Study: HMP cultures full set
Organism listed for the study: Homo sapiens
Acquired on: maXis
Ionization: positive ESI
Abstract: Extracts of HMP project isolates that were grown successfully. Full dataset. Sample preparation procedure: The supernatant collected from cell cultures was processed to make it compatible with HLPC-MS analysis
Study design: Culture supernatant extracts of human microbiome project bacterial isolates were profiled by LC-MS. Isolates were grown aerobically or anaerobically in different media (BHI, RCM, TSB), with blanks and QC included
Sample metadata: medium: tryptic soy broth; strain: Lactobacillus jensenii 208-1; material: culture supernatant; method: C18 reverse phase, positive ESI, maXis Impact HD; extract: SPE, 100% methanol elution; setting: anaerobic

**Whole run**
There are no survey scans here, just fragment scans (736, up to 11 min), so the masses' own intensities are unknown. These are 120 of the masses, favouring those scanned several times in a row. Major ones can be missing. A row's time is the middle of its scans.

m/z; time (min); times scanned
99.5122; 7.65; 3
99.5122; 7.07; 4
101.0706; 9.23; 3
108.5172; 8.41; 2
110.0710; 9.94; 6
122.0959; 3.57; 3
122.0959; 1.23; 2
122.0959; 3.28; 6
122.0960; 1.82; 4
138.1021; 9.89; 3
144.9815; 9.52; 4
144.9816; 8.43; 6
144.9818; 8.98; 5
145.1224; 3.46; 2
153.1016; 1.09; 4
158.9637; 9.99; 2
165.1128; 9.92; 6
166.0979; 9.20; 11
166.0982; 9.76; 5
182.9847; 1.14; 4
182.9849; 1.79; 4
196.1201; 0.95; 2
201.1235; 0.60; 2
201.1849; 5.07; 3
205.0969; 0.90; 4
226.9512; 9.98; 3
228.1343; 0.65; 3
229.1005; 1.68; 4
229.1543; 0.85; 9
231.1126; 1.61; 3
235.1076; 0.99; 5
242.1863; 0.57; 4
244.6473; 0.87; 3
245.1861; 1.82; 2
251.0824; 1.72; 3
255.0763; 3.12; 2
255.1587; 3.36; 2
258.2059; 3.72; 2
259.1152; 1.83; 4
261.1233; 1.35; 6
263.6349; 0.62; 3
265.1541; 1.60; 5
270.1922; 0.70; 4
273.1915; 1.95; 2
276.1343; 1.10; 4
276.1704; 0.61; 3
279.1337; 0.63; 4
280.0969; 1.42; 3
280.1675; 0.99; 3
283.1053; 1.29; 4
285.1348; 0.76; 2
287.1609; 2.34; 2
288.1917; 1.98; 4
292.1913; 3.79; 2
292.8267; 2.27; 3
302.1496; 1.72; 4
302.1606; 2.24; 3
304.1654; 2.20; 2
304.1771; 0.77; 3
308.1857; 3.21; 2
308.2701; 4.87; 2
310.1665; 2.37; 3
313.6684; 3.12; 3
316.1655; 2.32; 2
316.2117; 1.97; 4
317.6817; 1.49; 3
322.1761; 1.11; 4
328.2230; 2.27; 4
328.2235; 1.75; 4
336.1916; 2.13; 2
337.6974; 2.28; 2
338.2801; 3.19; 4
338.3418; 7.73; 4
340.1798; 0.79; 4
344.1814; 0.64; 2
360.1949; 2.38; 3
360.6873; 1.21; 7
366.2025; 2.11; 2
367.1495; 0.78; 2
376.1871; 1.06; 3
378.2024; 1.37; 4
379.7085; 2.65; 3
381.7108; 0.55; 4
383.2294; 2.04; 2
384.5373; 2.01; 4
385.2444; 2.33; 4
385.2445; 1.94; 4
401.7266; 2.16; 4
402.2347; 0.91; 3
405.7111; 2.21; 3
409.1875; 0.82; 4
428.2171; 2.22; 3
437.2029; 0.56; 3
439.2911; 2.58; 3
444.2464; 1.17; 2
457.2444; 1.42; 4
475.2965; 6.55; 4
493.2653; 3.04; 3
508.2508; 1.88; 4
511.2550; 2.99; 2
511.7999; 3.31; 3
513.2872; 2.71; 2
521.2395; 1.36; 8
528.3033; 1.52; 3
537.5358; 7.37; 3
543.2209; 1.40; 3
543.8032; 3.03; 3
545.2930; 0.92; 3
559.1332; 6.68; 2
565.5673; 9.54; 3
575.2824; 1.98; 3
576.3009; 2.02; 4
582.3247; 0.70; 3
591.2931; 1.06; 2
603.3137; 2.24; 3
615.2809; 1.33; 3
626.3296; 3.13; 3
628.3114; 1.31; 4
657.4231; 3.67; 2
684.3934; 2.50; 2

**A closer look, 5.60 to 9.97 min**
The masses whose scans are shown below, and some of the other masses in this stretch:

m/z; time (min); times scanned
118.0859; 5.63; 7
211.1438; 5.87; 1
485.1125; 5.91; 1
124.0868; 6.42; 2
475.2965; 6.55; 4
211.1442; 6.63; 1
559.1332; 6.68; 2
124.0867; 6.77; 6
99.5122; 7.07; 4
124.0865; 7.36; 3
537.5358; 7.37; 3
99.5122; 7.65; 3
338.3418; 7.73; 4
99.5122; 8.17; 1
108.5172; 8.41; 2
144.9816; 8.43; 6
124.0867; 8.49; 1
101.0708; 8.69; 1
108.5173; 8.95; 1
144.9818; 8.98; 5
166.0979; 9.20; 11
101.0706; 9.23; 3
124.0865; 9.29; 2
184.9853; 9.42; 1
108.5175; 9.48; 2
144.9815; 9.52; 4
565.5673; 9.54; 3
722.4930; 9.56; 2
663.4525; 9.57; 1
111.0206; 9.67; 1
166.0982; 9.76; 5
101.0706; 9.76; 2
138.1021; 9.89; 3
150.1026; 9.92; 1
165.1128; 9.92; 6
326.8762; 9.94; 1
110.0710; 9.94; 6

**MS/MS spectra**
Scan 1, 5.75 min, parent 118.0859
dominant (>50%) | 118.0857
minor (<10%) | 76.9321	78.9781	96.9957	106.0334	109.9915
Best ion formula, uncertain: C5H12NO2+.

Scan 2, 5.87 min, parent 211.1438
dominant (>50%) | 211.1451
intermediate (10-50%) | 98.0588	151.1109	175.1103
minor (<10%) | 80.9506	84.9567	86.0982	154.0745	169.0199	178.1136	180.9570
Likely formula C11H18N2O2 ([M+H]+, ion C11H19N2O2+).

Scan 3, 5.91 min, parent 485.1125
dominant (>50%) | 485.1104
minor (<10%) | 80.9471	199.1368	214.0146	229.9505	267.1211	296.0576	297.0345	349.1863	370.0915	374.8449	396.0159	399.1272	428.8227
Best ion formula, uncertain: C23H21F3N2NaO3S+. Another ion of the same compound would help confirm this.

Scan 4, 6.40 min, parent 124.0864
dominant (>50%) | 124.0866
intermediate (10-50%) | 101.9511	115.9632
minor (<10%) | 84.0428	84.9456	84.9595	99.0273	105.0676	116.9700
Best ion formula, uncertain: C6H10N3+. A better scan would help confirm this.

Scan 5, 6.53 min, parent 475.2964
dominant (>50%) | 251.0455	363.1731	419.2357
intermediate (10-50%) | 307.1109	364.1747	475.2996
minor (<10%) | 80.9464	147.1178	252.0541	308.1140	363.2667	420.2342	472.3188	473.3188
Likely formula C28H43O4P ([M+H]+, ion C28H44O4P+). (p = 0.86). Class: Organic phosphoric acids and derivatives.
Assigned peaks:
147.1178 C11H15+
251.0455 C12H12O4P+
307.1109 C16H20O4P+
363.1731 C20H28O4P+
419.2357 C24H36O4P+ loss of C4H8
475.2996 C28H44O4P+ (precursor)

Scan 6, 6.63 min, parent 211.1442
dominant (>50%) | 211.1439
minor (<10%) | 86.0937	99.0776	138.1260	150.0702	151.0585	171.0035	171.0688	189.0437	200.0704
Likely formula C11H18N2O2 ([M+H]+, ion C11H19N2O2+).

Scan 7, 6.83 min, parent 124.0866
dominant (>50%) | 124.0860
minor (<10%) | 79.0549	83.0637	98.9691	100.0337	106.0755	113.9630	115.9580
Best ion formula, uncertain: C6H10N3+.

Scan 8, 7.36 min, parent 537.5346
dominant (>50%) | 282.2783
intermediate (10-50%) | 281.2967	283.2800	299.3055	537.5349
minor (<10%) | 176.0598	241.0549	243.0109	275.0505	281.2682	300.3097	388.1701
[M+H]+ of C34H68N2O2; a weak lead is N-[2-(hexadecanoylamino)ethyl]hexadecanamide, CCCCCCCCCCCCCCCC(=O)NCCNC(=O)CCCCCCCCCCCCCCC or something close to it. (p = 0.63). Class: Fatty Acyls. A better scan would help confirm this.
Assigned peaks:
281.2967 C18H37N2+
282.2783 C18H36NO+
299.3055 C18H39N2O+
537.5349 C34H69N2O2+ (precursor)

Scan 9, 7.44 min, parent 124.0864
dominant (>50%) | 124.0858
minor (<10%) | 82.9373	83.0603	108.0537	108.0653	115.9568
Ion formula C6H10N3+; adduct and structure open.

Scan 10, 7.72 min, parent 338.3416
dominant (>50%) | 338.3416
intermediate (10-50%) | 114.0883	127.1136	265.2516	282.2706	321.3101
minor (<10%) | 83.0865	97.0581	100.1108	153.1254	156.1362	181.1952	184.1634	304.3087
Best ion formula, uncertain: C22H44NO+.

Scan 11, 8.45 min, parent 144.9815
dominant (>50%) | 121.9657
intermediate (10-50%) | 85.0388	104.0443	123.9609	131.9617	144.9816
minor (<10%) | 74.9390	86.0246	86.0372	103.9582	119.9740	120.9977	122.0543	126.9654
Best ion formula, uncertain: C2H7ClO3P+. A better scan would help confirm this. Some main peaks are unassigned, so the spectrum may be mixed.

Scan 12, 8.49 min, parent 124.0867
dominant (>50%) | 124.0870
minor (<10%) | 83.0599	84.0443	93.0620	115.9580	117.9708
Ion formula C6H10N3+; adduct and structure open.

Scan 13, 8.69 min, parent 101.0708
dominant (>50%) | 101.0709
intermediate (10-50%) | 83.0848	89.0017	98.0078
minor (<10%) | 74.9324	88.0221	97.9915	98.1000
Best ion formula, uncertain: C4H9N2O+. A better scan would help confirm this.

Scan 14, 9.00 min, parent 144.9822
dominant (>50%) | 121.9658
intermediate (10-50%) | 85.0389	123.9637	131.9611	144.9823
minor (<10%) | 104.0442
Likely inorganic or metal-containing ion. (p = 0.80)

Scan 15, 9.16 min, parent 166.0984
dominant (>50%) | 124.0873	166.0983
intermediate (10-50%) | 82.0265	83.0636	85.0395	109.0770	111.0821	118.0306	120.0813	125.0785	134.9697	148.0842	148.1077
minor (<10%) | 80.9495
Best ion formula, uncertain: C8H12N3O+. A better scan would help confirm this.

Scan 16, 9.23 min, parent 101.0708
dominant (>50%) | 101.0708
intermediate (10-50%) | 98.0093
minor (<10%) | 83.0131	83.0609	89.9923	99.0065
Likely formula C4H8N2O ([M+H]+, ion C4H9N2O+).

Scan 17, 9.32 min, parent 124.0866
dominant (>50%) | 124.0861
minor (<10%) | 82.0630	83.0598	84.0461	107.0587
Ion formula C6H10N3+; adduct and structure open. A better scan would help confirm this.

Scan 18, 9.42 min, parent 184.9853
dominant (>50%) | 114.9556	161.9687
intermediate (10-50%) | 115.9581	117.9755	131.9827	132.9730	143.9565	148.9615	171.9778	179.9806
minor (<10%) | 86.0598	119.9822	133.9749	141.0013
Likely inorganic or metal-containing ion. A better scan would help confirm this. (p = 0.78)

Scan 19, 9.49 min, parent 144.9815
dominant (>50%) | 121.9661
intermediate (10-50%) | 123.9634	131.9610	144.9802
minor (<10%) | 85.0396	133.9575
Likely inorganic or metal-containing ion. (p = 0.80)

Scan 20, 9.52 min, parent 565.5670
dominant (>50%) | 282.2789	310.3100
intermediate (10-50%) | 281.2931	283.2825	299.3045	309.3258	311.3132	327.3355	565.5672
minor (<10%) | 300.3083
Likely N-[2-(hexadecanoylamino)ethyl]octadecanamide, CCCCCCCCCCCCCCCCCC(=O)NCCNC(=O)CCCCCCCCCCCCCCC or a close isomer (C36H72N2O2, [M+H]+). (p = 0.73). Class: Fatty Acyls.
Assigned peaks:
281.2931 C18H37N2+
282.2789 C18H36NO+
299.3045 C18H39N2O+
309.3258 C20H41N2+
310.3100 C20H40NO+
327.3355 C20H43N2O+
565.5672 C36H73N2O2+ (precursor)

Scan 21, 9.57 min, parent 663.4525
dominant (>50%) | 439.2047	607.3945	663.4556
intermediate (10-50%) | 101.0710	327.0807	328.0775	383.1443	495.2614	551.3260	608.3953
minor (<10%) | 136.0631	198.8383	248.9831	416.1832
Likely formula C42H63O4P ([M+H]+, ion C42H64O4P+). A better scan would help confirm this. (p = 0.76).
Assigned peaks:
439.2047 C26H32O4P+
551.3260 C34H48O4P+
607.3945 C38H56O4P+ loss of C4H8
663.4556 C42H64O4P+ (precursor)
Candidates for C42H63O4P [M+H]+, with the chance of each:
Tris(2,4-di-tert-butylphenyl)phosphate, CC(C)(C)c1ccc(OP(=O)(Oc2ccc(C(C)(C)C)cc2C(C)(C)C)Oc2ccc(C(C)(C)C)cc2C(C)(C)C)c(C(C)(C)C)c1: 0.29
other: 0.71

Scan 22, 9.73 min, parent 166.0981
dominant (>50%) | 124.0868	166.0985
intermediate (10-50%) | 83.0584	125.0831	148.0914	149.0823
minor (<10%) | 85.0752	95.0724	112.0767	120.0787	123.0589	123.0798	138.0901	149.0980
Likely formula C8H11N3O ([M+H]+, ion C8H12N3O+). A better scan would help confirm this. (p = 0.74).
Assigned peaks:
85.0752 C4H9N2+ loss of C4H3NO
112.0767 C6H10NO+ loss of C2H2N2
124.0868 C6H10N3+ loss of C2H2O
166.0985 C8H12N3O+ (precursor)
Candidates for C8H11N3O [M+H]+, with the chance of each:
N-(2,5-dimethylpyrimidin-4-yl)acetamide, CC(=O)Nc1nc(C)ncc1C (in silico): 0.07
CC(=O)Nc1cnc(C)nc1C (in silico): 0.03
CC(=O)Nc1nc(C)cnc1C (in silico): 0.03
other: 0.87

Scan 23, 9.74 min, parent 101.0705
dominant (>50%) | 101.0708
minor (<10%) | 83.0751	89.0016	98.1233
Best ion formula, uncertain: C4H9N2O+.

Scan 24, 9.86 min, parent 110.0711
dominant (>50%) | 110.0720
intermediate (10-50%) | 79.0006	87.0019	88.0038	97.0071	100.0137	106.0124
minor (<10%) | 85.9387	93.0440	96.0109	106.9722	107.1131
Ion formula C5H8N3+; adduct and structure open. A better scan would help confirm this.

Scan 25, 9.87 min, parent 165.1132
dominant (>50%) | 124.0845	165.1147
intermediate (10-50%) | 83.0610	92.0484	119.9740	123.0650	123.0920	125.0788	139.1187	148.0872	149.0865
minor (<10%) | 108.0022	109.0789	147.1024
Best ion formula, uncertain: C8H13N4+.

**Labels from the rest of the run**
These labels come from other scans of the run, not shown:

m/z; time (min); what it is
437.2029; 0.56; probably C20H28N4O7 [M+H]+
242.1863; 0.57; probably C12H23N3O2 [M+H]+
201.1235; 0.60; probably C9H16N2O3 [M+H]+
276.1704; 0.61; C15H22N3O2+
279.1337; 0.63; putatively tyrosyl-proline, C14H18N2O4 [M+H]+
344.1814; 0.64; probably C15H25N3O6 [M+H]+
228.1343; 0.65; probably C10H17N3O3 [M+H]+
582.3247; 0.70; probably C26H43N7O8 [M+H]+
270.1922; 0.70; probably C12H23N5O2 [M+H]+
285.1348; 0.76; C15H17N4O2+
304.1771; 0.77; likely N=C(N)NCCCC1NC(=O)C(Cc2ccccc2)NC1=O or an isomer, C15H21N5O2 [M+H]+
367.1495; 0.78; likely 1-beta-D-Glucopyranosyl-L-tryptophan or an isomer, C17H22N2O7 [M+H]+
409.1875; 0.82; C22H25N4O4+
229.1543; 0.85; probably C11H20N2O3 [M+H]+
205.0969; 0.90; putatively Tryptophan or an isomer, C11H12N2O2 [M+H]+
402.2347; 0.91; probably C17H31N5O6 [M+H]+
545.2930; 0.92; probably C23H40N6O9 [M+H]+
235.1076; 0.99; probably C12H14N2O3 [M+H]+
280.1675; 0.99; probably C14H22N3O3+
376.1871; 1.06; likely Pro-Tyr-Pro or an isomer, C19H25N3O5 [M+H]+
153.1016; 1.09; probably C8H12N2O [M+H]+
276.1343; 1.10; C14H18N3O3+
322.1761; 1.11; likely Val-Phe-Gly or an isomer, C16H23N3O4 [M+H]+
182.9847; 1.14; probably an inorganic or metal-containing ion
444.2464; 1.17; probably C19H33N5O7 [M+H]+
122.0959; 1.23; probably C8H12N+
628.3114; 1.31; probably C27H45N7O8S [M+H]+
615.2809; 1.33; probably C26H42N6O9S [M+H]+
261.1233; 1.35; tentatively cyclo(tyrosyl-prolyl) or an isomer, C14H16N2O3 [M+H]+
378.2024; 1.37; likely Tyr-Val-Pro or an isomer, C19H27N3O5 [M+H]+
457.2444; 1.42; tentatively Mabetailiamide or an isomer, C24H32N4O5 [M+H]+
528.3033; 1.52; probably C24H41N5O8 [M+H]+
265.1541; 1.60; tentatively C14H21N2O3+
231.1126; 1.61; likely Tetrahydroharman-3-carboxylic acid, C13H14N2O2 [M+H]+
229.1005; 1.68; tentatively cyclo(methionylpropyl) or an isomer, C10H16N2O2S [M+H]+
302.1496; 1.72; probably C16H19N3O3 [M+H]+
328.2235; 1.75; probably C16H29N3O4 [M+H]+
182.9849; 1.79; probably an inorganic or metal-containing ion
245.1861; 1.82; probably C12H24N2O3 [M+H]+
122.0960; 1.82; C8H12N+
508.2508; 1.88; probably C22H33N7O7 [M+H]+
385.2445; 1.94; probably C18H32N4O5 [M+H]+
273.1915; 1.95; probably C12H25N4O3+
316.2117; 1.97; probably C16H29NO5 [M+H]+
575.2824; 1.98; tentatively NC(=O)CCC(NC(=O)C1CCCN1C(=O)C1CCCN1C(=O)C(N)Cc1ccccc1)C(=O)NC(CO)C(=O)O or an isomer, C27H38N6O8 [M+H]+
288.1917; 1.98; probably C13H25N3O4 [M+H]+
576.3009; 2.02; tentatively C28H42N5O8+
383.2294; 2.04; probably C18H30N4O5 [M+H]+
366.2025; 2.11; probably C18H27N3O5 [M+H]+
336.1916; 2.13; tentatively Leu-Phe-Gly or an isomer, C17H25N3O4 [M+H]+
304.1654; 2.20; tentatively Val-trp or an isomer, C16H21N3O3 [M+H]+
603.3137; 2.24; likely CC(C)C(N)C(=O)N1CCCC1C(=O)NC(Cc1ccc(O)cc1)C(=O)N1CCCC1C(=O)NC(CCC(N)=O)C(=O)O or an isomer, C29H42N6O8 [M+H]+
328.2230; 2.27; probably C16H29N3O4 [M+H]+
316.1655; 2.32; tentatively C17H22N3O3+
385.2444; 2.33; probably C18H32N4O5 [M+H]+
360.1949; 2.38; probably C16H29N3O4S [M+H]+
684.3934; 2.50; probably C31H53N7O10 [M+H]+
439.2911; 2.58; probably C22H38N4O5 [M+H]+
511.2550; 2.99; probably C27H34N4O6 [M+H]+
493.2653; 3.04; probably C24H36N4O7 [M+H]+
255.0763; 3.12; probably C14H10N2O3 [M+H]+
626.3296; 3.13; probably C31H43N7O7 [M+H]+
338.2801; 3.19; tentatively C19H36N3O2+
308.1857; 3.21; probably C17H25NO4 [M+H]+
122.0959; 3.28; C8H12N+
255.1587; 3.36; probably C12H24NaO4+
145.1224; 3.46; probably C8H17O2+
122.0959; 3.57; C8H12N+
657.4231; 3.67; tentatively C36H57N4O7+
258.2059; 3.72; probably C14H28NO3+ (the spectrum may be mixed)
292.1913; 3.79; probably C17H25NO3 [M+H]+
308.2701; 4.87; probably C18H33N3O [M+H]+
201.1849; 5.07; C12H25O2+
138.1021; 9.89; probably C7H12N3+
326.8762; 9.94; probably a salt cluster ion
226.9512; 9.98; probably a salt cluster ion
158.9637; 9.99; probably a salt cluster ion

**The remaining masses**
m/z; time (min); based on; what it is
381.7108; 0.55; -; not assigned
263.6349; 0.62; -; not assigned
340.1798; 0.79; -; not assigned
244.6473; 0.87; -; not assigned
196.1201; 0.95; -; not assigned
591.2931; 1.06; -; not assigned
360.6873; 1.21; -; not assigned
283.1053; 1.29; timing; probably [M+Na]+ of the molecule that gives 261.1233 (tentatively cyclo(tyrosyl-prolyl) or an isomer)
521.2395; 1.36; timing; probably [2M+H]+ of the molecule that gives 261.1233 (tentatively cyclo(tyrosyl-prolyl) or an isomer)
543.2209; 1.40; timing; probably [2M+Na]+ of the molecule that gives 261.1233 (tentatively cyclo(tyrosyl-prolyl) or an isomer)
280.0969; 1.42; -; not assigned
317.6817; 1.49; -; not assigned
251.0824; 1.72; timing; probably [M+Na]+ of the molecule that gives 229.1005 (tentatively cyclo(methionylpropyl) or an isomer)
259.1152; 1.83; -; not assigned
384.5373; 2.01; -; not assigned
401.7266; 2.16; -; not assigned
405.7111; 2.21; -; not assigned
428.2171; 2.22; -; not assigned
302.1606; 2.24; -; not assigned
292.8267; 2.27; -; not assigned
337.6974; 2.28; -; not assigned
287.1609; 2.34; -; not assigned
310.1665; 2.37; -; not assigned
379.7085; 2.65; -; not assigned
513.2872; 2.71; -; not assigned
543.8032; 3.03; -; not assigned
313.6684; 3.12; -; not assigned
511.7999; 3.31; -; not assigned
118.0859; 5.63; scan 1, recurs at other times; tentatively C5H12NO2+ (perhaps background, or a peak's tail)
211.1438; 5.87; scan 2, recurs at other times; probably C11H18N2O2 [M+H]+ (perhaps background, or a peak's tail)
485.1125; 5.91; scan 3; tentatively C23H21F3N2NaO3S+
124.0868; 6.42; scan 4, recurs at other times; tentatively C6H10N3+ (perhaps background, or a peak's tail)
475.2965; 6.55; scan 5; probably C28H43O4P [M+H]+
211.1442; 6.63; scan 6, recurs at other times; probably C11H18N2O2 [M+H]+ (perhaps background, or a peak's tail)
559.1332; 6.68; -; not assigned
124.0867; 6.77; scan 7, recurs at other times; tentatively C6H10N3+ (perhaps background, or a peak's tail)
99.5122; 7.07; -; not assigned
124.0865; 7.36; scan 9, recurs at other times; probably C6H10N3+ (perhaps background, or a peak's tail)
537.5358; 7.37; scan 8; tentatively N-[2-(hexadecanoylamino)ethyl]hexadecanamide or an isomer, C34H68N2O2 [M+H]+, usually a lab contaminant
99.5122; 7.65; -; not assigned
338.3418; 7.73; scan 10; tentatively C22H44NO+
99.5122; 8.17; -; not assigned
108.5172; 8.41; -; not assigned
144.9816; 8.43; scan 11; tentatively C2H7ClO3P+ (the spectrum may be mixed)
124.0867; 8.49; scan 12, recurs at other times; probably C6H10N3+ (perhaps background, or a peak's tail)
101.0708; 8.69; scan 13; tentatively C4H9N2O+
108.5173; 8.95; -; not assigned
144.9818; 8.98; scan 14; probably an inorganic or metal-containing ion
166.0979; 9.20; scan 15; tentatively C8H12N3O+
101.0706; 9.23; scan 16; probably C4H8N2O [M+H]+
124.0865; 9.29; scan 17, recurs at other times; probably C6H10N3+ (perhaps background, or a peak's tail)
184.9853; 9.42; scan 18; probably an inorganic or metal-containing ion
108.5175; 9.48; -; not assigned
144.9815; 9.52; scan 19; probably an inorganic or metal-containing ion
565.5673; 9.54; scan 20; likely N-[2-(hexadecanoylamino)ethyl]octadecanamide or an isomer, C36H72N2O2 [M+H]+, usually a lab contaminant
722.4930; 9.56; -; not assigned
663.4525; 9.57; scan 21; probably C42H63O4P [M+H]+
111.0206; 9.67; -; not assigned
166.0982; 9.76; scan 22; probably C8H11N3O [M+H]+
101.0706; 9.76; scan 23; tentatively C4H9N2O+
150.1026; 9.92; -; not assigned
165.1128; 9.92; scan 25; tentatively C8H13N4+
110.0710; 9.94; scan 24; probably C5H8N3+

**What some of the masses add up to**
- At 1.35 min, 4 masses probably come from one molecule, tentatively cyclo(tyrosyl-prolyl) or an isomer (C14H16N2O3): 261.1233 [M+H]+, 283.1053 [M+Na]+, 521.2395 [2M+H]+ and 543.2209 [2M+Na]+.
- At 1.68 min, 2 masses probably come from one molecule, tentatively cyclo(methionylpropyl) or an isomer (C10H16N2O2S): 229.1005 [M+H]+ and 251.0824 [M+Na]+.